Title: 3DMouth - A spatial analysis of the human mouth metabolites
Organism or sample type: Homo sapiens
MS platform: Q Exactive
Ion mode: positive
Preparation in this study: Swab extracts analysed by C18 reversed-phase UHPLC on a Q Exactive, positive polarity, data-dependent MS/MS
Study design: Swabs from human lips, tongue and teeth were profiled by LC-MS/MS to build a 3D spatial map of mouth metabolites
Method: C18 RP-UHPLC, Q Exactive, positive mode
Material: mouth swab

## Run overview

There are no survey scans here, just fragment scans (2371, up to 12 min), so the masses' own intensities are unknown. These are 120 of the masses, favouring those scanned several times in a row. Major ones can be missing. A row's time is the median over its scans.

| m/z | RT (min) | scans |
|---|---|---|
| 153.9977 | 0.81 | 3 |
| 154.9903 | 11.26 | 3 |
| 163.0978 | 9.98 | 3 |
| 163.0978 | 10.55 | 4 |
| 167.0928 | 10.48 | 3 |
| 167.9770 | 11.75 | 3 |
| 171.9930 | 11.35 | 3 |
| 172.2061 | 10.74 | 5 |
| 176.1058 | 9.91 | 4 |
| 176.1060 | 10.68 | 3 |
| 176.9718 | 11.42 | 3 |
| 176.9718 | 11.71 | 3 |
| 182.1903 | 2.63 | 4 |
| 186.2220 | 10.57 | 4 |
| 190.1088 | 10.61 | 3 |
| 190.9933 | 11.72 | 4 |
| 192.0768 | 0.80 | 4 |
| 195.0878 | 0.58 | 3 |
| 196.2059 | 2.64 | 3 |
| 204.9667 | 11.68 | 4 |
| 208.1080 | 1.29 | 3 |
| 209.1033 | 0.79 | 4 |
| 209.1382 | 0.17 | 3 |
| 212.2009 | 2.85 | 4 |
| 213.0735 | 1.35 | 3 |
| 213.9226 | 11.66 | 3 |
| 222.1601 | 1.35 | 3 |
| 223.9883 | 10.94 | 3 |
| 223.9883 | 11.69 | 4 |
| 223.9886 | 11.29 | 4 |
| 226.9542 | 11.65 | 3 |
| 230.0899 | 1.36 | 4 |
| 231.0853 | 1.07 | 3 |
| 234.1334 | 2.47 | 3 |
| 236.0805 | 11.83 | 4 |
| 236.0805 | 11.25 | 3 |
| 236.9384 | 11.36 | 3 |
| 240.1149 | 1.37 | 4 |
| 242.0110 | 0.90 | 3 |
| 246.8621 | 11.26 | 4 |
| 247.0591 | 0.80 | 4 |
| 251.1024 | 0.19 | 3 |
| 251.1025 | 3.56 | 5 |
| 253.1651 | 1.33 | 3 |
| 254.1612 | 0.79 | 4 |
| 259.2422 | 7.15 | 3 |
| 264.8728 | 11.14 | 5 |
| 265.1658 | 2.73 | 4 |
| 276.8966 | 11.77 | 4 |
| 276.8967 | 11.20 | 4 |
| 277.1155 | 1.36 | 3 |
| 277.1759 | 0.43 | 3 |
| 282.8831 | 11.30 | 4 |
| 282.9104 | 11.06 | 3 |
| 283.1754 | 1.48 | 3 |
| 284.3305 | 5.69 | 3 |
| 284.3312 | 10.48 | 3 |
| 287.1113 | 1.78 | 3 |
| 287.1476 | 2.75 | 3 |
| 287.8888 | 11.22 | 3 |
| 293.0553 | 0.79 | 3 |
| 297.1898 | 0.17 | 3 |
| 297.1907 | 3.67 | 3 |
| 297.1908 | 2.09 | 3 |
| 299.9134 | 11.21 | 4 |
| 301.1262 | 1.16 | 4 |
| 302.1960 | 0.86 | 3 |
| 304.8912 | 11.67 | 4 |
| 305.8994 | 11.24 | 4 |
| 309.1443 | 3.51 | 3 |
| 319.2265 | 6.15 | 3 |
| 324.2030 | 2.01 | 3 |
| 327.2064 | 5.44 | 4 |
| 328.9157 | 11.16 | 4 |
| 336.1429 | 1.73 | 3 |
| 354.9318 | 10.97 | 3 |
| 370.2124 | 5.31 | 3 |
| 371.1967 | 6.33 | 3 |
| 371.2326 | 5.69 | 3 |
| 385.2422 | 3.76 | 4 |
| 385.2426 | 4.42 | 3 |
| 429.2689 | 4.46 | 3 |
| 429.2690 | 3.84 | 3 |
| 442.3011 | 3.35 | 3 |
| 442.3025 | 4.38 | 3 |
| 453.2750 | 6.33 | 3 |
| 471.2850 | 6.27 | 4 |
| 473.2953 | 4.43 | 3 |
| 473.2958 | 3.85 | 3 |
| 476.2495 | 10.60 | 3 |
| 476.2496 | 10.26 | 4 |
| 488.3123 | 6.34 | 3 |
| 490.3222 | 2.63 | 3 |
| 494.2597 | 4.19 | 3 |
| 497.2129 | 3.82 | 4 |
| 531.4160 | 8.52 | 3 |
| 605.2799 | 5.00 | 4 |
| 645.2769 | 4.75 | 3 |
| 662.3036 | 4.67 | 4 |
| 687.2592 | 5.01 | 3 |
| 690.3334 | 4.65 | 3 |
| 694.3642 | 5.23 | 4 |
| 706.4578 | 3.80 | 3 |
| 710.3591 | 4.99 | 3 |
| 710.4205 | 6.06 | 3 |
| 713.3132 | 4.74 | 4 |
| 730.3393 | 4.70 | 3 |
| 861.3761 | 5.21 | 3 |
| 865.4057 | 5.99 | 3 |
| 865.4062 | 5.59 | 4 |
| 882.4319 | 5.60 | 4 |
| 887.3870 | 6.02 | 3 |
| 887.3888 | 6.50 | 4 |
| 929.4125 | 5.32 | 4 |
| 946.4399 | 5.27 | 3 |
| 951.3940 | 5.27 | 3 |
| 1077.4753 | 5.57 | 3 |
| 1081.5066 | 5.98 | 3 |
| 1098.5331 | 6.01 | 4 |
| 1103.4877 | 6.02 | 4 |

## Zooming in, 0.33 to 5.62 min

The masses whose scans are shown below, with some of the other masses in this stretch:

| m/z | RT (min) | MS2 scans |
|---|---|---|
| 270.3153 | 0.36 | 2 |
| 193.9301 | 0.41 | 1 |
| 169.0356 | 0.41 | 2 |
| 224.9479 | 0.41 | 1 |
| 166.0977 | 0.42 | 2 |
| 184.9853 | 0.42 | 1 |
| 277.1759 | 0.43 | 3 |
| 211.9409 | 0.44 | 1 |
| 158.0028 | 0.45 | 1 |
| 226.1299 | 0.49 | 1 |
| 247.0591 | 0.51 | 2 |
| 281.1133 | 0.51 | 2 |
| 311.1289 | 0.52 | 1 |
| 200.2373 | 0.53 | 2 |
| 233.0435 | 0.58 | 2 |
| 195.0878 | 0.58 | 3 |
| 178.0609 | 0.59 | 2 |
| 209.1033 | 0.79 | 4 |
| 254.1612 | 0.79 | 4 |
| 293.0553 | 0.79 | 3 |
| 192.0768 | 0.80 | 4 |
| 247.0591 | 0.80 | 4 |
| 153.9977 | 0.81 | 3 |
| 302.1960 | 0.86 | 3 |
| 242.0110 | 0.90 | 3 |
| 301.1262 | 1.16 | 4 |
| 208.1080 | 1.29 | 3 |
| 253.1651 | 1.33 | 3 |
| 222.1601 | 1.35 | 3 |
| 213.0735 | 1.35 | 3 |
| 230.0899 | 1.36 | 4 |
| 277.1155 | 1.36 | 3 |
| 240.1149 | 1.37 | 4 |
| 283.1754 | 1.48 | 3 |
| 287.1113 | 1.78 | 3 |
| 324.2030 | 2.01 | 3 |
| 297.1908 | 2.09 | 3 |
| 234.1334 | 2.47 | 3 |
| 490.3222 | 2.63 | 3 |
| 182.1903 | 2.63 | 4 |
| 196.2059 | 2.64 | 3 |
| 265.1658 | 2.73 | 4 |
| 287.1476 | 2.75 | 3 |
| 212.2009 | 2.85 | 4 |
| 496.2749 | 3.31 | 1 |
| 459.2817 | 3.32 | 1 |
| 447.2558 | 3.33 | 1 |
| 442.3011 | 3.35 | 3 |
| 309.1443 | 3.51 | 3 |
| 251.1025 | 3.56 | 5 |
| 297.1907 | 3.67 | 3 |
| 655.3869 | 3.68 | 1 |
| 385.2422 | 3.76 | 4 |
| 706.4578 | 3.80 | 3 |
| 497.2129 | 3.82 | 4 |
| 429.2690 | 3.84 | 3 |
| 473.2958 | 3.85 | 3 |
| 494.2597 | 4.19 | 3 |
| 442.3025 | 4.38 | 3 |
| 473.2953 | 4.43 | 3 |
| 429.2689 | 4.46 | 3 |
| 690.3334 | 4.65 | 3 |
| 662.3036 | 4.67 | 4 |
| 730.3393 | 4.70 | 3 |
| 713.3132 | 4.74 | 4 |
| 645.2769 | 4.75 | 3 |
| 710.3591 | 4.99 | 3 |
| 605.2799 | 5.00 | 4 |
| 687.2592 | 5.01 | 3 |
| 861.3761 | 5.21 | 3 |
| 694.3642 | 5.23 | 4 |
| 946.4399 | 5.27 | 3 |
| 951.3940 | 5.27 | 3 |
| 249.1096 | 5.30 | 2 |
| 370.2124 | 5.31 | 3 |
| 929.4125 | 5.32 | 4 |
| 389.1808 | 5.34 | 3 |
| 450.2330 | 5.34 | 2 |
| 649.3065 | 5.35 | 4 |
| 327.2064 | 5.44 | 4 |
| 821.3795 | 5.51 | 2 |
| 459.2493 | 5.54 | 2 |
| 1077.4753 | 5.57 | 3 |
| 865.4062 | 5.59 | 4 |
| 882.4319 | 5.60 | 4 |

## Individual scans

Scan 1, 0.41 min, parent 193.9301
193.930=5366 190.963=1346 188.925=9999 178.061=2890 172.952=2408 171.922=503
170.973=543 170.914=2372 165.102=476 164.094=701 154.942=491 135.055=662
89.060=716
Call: Reads as iron adduct ion (FeC3H5NO3Cl+).

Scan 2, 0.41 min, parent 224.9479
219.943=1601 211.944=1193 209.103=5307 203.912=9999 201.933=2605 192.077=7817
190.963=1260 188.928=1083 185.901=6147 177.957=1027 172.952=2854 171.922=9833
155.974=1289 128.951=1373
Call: Reads as inorganic or metal-containing ion.

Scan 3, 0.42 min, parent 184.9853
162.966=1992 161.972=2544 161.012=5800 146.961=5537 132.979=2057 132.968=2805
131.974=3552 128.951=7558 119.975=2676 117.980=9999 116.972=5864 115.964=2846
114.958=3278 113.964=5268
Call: Reads as inorganic or metal-containing ion.

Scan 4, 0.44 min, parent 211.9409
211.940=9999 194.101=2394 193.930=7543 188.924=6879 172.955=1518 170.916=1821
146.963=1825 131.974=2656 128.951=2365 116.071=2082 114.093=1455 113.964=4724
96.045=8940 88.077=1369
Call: Reads as inorganic or metal-containing ion.

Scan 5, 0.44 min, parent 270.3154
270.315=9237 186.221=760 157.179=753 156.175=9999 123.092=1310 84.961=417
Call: Ion formula probably C18H40N+.
Ranked candidates for C18H40N [M]+:
- 27% dihexyl(dipropyl)azanium, CCCCCC[N+](CCC)(CCC)CCCCCC
- 73% something else
Peak assignments:
- m/z 156.175 C10H22N+
- m/z 186.221 C12H28N+ (C6H12 lost)
- m/z 270.315 C18H40N+ (precursor)

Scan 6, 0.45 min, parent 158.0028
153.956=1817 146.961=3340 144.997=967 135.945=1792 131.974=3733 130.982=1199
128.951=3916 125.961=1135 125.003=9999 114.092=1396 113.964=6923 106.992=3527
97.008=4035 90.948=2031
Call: Reads as inorganic or metal-containing ion.

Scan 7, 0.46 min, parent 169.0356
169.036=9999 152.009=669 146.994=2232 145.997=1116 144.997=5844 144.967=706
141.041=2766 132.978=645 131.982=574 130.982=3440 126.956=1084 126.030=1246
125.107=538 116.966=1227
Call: Ion formula C5H5N4O3+; adduct and structure open. Much of the strong signal is not assigned to this ion.

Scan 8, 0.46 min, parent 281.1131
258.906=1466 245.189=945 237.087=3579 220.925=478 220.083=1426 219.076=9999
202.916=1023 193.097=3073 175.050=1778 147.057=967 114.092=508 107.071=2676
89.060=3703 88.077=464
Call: Ion formula probably C13H17N2O5+. A better scan would help confirm this.
Ranked candidates for C13H18N2O6 [M+H-H2O]+:
- 16% Cc1ccc(NC(=O)OCCO)cc1NC(=O)OCCO
- 84% something else
Peak assignments:
- m/z 88.077 C4H10NO+
- m/z 89.060 C4H9O2+
- m/z 107.071 C4H11O3+
- m/z 114.092 C6H12NO+
- m/z 147.057 C8H7N2O+
- m/z 175.050 C9H7N2O2+
- m/z 193.097 C10H13N2O2+ (C3H4O3 lost)
- m/z 219.076 C11H11N2O3+ (C2H6O2 lost)
- m/z 237.087 C11H13N2O4+ (C2H4O lost)

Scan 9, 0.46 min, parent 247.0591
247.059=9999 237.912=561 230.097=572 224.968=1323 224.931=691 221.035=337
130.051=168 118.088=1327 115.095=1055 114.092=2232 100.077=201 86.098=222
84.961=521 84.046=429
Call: Ion formula probably C9H12KN4O2+. Another ion of the same compound would help confirm this.

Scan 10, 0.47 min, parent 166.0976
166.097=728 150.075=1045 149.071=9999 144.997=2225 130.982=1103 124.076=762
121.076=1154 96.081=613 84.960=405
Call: Likely formula C8H11N3O ([M+H]+, ion C8H12N3O+).
Ranked candidates for C8H11N3O [M+H]+:
- 25% (3-amino-4-methylphenyl)urea, Cc1ccc(NC(N)=O)cc1N
- 11% (5-amino-2-methylphenyl)urea, Cc1ccc(N)cc1NC(N)=O
- 3% (3-amino-2-methylphenyl)urea, Cc1c(N)cccc1NC(N)=O
- 61% something else
Peak assignments:
- m/z 96.081 C6H10N+ (C2H2N2O lost)
- m/z 121.076 C7H9N2+ (CH3NO lost)
- m/z 124.076 C7H10NO+ (CH2N2 lost)
- m/z 149.071 C8H9N2O+ (NH3 lost)
- m/z 166.097 C8H12N3O+ (precursor)

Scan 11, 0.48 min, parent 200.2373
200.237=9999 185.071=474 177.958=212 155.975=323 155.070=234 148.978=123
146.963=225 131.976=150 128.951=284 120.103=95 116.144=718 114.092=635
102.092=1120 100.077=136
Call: Ion formula probably C13H30N+.

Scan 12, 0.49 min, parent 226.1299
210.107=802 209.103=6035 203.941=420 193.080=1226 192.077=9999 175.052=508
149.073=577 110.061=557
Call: Ion formula probably C9H16N5O2+. Much of the strong signal is not assigned to this ion.

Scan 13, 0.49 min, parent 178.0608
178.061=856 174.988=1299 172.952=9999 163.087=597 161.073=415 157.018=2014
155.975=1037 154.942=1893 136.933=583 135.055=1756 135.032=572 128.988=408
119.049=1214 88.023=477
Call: Likely formula C8H7N3O2 ([M+H]+, ion C8H8N3O2+). Much of the strong signal is not assigned to this ion.

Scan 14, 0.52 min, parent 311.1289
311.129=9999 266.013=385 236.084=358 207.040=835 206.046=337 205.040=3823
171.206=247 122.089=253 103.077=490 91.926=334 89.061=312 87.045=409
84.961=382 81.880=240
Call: Small ions: 89.061 C4H9O2+, 87.045 C4H7O2+.

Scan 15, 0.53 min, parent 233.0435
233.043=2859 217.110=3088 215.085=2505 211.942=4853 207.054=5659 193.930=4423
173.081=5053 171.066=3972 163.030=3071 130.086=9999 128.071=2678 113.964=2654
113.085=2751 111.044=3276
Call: Reads as inorganic or metal-containing ion. A better scan would help confirm this.

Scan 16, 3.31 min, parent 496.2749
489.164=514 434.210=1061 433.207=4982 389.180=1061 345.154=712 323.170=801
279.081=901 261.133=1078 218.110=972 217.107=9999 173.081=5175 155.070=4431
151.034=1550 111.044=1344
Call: Likely formula C22H38O11 ([M+NH4]+, ion C22H42NO11+).
Peak assignments:
- m/z 111.044 C6H7O2+
- m/z 173.081 C8H13O4+
- m/z 217.107 C10H17O5+
- m/z 261.133 C12H21O6+
- m/z 323.170 C14H27O8+
- m/z 433.207 C20H33O10+

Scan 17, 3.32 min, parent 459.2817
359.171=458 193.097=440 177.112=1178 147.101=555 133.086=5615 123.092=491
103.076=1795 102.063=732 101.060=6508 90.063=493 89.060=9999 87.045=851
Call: [M+H]+ of C20H42O11; a weak lead is decaethylene glycol, OCCOCCOCCOCCOCCOCCOCCOCCOCCOCCO or something close to it.
Ranked candidates for C20H42O11 [M+H]+:
- 28% decaethylene glycol, OCCOCCOCCOCCOCCOCCOCCOCCOCCOCCO
- 72% something else
Peak assignments:
- m/z 87.045 C4H7O2+
- m/z 89.060 C4H9O2+
- m/z 101.060 C5H9O2+
- m/z 103.076 C5H11O2+
- m/z 133.086 C6H13O3+
- m/z 147.101 C7H15O3+
- m/z 177.112 C8H17O4+

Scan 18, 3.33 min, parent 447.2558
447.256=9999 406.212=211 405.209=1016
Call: Likely formula C20H40O9 ([M+Na]+, ion C20H40NaO9+). Class: Organooxygen compounds. Another ion of the same compound would help confirm this.
Peak assignments:
- m/z 405.209 C17H34NaO9+ (C3H6 lost)
- m/z 447.256 C20H40NaO9+ (precursor)

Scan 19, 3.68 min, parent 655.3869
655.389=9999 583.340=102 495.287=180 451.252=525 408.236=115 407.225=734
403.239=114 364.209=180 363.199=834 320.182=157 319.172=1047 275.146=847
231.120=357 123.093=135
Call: Ion formula probably C29H60NaO14+. Another ion of the same compound would help confirm this.
Peak assignments:
- m/z 231.120 C9H20NaO5+
- m/z 363.199 C15H32NaO8+
- m/z 407.225 C17H36NaO9+
- m/z 451.252 C19H40NaO10+
- m/z 655.389 C29H60NaO14+ (precursor)

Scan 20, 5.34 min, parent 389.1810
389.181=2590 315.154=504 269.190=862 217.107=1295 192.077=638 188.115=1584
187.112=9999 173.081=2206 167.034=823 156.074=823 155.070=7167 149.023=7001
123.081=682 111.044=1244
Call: [M+H]+ of C18H28O9; best candidate, uncertain: 1,4,7,14,17-pentaoxacyclotricosane-8,13,18,23-tetrone, O=C1CCCCC(=O)OCCOC(=O)CCCCC(=O)OCCOCCO1. A better scan would help confirm this.
Ranked candidates for C18H28O9 [M+H]+:
- 60% 1,4,7,14,17-pentaoxacyclotricosane-8,13,18,23-tetrone, O=C1CCCCC(=O)OCCOC(=O)CCCCC(=O)OCCOCCO1
- 40% something else
Peak assignments:
- m/z 111.044 C6H7O2+
- m/z 123.081 C8H11O+
- m/z 149.023 C8H5O3+
- m/z 167.034 C8H7O4+
- m/z 173.081 C8H13O4+
- m/z 187.112 C13H15O+
- m/z 217.107 C10H17O5+
- m/z 389.181 C18H29O9+ (precursor)

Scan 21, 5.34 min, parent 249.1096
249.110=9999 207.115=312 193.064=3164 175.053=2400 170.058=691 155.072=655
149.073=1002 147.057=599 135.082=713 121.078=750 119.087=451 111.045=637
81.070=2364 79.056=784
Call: Likely formula C12H18O4 ([M+Na]+, ion C12H18NaO4+).

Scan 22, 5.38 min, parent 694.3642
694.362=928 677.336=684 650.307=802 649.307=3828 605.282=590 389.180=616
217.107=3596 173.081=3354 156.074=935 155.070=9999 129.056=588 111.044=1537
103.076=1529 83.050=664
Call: Losses from the precursor: C2H7N to 649.307.

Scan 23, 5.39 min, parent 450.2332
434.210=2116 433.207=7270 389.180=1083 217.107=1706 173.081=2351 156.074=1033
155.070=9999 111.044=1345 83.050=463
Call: Likely 1,4,7,14,17,20-hexaoxacyclohexacosane-8,13,21,26-tetrone, O=C1CCCCC(=O)OCCOCCOC(=O)CCCCC(=O)OCCOCCO1 (C20H32O10, [M+NH4]+). Class: Carboxylic acids and derivatives.
Ranked candidates for C20H32O10 [M+NH4]+:
- 74% 1,4,7,14,17,20-hexaoxacyclohexacosane-8,13,21,26-tetrone, O=C1CCCCC(=O)OCCOCCOC(=O)CCCCC(=O)OCCOCCO1
- 26% something else
Peak assignments:
- m/z 83.050 C5H7O+
- m/z 111.044 C6H7O2+
- m/z 173.081 C8H13O4+
- m/z 217.107 C10H17O5+
- m/z 389.180 C18H29O9+ (C2H7NO lost)
- m/z 433.207 C20H33O10+ (NH3 lost)

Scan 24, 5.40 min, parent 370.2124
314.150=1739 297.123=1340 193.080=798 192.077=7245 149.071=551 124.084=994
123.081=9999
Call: Likely formula C21H27N3O3 ([M+H]+, ion C21H28N3O3+).
Peak assignments:
- m/z 123.081 C8H11O+
- m/z 149.071 C8H9N2O+
- m/z 192.077 C9H10N3O2+
- m/z 297.123 C17H17N2O3+ (C4H11N lost)
- m/z 314.150 C17H20N3O3+ (C4H8 lost)

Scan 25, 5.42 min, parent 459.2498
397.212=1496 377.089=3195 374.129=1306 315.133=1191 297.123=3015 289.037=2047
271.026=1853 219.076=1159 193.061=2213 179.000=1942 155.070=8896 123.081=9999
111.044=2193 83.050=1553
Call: Ion formula probably C25H35N2O6+.
Peak assignments:
- m/z 83.050 C5H7O+
- m/z 111.044 C6H7O2+
- m/z 123.081 C8H11O+
- m/z 193.061 C9H9N2O3+
- m/z 219.076 C11H11N2O3+
- m/z 297.123 C17H17N2O3+
- m/z 315.133 C17H19N2O4+
- m/z 397.212 C23H29N2O4+ (C2H6O2 lost)

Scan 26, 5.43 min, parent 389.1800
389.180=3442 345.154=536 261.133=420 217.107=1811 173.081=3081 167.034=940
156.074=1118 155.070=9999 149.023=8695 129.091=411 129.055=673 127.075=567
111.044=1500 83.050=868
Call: [M+H]+ of C18H28O9; best candidate, uncertain: 1,4,7,14,17-pentaoxacyclotricosane-8,13,18,23-tetrone, O=C1CCCCC(=O)OCCOC(=O)CCCCC(=O)OCCOCCO1.
Ranked candidates for C18H28O9 [M+H]+:
- 65% 1,4,7,14,17-pentaoxacyclotricosane-8,13,18,23-tetrone, O=C1CCCCC(=O)OCCOC(=O)CCCCC(=O)OCCOCCO1
- 35% something else
Peak assignments:
- m/z 83.050 C5H7O+
- m/z 111.044 C6H7O2+
- m/z 127.075 C7H11O2+
- m/z 129.055 C6H9O3+
- m/z 129.091 C7H13O2+
- m/z 149.023 C8H5O3+
- m/z 167.034 C8H7O4+
- m/z 173.081 C8H13O4+
- m/z 217.107 C10H17O5+
- m/z 261.133 C12H21O6+
- m/z 345.154 C16H25O8+ (C2H4O lost)
- m/z 389.180 C18H29O9+ (precursor)

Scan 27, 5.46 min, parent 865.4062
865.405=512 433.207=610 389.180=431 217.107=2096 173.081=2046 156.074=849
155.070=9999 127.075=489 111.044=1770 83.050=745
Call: Ion formula probably C40H65O20+.
Peak assignments:
- m/z 83.050 C5H7O+
- m/z 111.044 C6H7O2+
- m/z 127.075 C7H11O2+
- m/z 173.081 C8H13O4+
- m/z 217.107 C10H17O5+
- m/z 389.180 C18H29O9+
- m/z 865.405 C40H65O20+ (precursor)

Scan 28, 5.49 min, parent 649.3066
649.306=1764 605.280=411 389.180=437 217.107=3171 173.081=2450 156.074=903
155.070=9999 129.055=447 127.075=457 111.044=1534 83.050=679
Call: Ion formula probably C30H49O15+.
Ranked candidates for C30H48O15 [M+H]+:
- 22% O=C1CCCCC(=O)OCCOCCOC(=O)CCCCC(=O)OCCOCCOC(=O)CCCCC(=O)OCCOCCO1 (in silico)
- 78% something else
Peak assignments:
- m/z 83.050 C5H7O+
- m/z 111.044 C6H7O2+
- m/z 127.075 C7H11O2+
- m/z 129.055 C6H9O3+
- m/z 173.081 C8H13O4+
- m/z 217.107 C10H17O5+
- m/z 389.180 C18H29O9+
- m/z 605.280 C28H45O14+ (C2H4O lost)
- m/z 649.306 C30H49O15+ (precursor)

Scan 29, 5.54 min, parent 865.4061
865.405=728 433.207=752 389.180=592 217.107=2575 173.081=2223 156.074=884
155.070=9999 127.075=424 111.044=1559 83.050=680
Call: Ion formula probably C40H65O20+.
Peak assignments:
- m/z 83.050 C5H7O+
- m/z 111.044 C6H7O2+
- m/z 127.075 C7H11O2+
- m/z 173.081 C8H13O4+
- m/z 217.107 C10H17O5+
- m/z 389.180 C18H29O9+
- m/z 865.405 C40H65O20+ (precursor)

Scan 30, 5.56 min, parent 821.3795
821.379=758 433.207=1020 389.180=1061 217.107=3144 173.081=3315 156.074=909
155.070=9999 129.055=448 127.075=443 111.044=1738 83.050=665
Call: Ion formula probably C38H61O19+.
Ranked candidates for C38H60O19 [M+H]+:
- 18% O=C1CCCCC(=O)OCCOCCOC(=O)CCCCC(=O)OCCOC(=O)CCCCC(=O)OCCOCCOC(=O)CCCCC(=O)OCCOCCO1 (in silico)
- 82% something else
Peak assignments:
- m/z 83.050 C5H7O+
- m/z 111.044 C6H7O2+
- m/z 127.075 C7H11O2+
- m/z 129.055 C6H9O3+
- m/z 173.081 C8H13O4+
- m/z 217.107 C10H17O5+
- m/z 389.180 C18H29O9+
- m/z 821.379 C38H61O19+ (precursor)

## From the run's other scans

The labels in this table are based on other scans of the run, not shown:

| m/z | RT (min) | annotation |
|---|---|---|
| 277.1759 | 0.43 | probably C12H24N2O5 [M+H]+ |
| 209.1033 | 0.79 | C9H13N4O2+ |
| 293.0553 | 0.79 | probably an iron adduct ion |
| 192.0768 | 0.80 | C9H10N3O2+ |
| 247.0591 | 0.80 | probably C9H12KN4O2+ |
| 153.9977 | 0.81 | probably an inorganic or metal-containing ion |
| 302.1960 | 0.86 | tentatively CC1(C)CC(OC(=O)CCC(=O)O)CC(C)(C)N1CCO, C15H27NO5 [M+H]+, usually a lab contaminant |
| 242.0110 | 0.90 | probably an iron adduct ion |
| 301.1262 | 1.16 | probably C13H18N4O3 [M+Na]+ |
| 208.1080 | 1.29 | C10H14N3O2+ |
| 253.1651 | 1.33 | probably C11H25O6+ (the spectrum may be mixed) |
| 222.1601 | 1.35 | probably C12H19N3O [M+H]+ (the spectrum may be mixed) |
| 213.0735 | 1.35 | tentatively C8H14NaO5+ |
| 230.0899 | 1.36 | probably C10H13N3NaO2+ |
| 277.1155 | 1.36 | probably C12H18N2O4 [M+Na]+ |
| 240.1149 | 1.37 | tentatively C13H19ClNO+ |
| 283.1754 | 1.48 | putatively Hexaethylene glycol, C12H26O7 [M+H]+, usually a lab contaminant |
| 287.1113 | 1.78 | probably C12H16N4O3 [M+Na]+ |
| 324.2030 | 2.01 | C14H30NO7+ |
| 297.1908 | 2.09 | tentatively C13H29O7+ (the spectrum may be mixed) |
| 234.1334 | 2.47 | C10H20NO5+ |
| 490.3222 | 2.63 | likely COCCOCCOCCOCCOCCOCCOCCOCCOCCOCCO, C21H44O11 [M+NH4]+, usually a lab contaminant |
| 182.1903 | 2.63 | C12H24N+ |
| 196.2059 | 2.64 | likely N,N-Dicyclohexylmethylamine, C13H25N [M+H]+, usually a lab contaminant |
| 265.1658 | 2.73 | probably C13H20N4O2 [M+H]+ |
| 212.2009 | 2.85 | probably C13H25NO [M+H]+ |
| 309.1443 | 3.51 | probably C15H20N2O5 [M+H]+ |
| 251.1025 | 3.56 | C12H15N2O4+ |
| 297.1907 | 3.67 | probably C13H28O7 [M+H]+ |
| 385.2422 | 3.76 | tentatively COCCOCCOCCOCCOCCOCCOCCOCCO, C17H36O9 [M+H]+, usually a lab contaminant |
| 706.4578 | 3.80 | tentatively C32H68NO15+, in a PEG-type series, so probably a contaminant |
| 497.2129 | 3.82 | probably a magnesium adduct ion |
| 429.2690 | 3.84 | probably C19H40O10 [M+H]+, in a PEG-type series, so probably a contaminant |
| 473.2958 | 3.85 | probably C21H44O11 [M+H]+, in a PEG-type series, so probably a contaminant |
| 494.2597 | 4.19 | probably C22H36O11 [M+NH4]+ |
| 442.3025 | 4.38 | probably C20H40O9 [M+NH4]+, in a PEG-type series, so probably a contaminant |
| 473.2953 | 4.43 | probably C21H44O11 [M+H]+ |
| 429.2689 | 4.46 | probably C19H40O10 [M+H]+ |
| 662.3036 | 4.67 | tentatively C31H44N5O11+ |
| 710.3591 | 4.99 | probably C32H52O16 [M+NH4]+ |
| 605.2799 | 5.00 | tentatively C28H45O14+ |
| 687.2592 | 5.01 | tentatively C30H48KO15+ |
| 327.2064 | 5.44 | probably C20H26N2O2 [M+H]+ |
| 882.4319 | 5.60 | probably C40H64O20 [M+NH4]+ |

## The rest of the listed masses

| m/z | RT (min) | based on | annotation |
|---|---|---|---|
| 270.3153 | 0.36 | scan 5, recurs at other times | tentatively C18H40N+ (perhaps background, or a peak's tail) |
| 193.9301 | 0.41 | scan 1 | probably an iron adduct ion |
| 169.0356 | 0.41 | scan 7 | probably C5H5N4O3+ (the spectrum may be mixed) |
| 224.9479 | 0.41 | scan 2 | probably an inorganic or metal-containing ion |
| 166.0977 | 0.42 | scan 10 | probably C8H11N3O [M+H]+ |
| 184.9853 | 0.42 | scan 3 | probably an inorganic or metal-containing ion |
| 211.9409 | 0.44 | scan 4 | probably an inorganic or metal-containing ion |
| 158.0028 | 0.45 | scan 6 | probably an inorganic or metal-containing ion |
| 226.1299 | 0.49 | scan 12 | tentatively C9H16N5O2+ (the spectrum may be mixed) |
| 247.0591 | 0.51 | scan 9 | tentatively C9H12KN4O2+ |
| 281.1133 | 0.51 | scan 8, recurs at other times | tentatively C13H17N2O5+ (perhaps background, or a peak's tail) |
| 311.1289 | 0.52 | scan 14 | unknown |
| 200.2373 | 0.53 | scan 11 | tentatively C13H30N+ |
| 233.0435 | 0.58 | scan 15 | probably an inorganic or metal-containing ion |
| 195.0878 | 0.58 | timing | probably [M+NH4]+ of the molecule that gives 178.0609 (C8H7N3O2) |
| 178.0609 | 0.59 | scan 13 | probably C8H7N3O2 [M+H]+ (the spectrum may be mixed) |
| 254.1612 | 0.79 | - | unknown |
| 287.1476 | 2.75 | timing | probably [M+Na]+ of the molecule that gives 265.1658 (C13H20N4O2) |
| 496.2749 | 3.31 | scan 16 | probably C22H38O11 [M+NH4]+ |
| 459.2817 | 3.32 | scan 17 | tentatively decaethylene glycol or an isomer, C20H42O11 [M+H]+, usually a lab contaminant |
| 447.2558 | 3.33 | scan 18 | probably C20H40O9 [M+Na]+ |
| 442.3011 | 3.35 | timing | probably [M+NH4]+ of the molecule that gives 447.2558 (C20H40O9) |
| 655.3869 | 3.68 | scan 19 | tentatively C29H60NaO14+ |
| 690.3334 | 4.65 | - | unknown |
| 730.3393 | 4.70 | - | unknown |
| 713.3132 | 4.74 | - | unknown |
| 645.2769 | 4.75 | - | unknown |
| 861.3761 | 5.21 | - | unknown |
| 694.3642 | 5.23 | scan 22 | unknown |
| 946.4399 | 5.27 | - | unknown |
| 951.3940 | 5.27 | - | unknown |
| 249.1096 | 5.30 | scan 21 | probably C12H18O4 [M+Na]+ |
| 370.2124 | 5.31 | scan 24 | probably C21H27N3O3 [M+H]+ |
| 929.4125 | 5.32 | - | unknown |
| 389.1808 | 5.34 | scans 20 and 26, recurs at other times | tentatively 1,4,7,14,17-pentaoxacyclotricosane-8,13,18,23-tetrone, C18H28O9 [M+H]+, usually a lab contaminant (perhaps background, or a peak's tail) |
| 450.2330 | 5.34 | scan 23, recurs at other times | likely 1,4,7,14,17,20-hexaoxacyclohexacosane-8,13,21,26-tetrone, C20H32O10 [M+NH4]+, usually a lab contaminant (perhaps background, or a peak's tail) |
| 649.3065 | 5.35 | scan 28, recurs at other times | tentatively C30H49O15+ (perhaps background, or a peak's tail) |
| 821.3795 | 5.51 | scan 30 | tentatively C38H61O19+ |
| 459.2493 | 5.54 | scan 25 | tentatively C25H35N2O6+ |
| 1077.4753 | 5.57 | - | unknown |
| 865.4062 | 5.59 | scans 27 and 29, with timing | probably [M+H]+ of the molecule that gives 882.4319 (C40H64O20) |

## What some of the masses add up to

- At 0.59 min, 2 masses probably come from one molecule, C8H7N3O2: 178.0609 [M+H]+ and 195.0878 [M+NH4]+.
- At 2.73 min, 2 masses probably come from one molecule, C13H20N4O2: 265.1658 [M+H]+ and 287.1476 [M+Na]+.
- At 3.33 min, 2 masses probably come from one molecule, C20H40O9: 447.2558 [M+Na]+ and 442.3011 [M+NH4]+.
- At 5.60 min, 2 masses probably come from one molecule, C40H64O20: 882.4319 [M+NH4]+ and 865.4062 [M+H]+.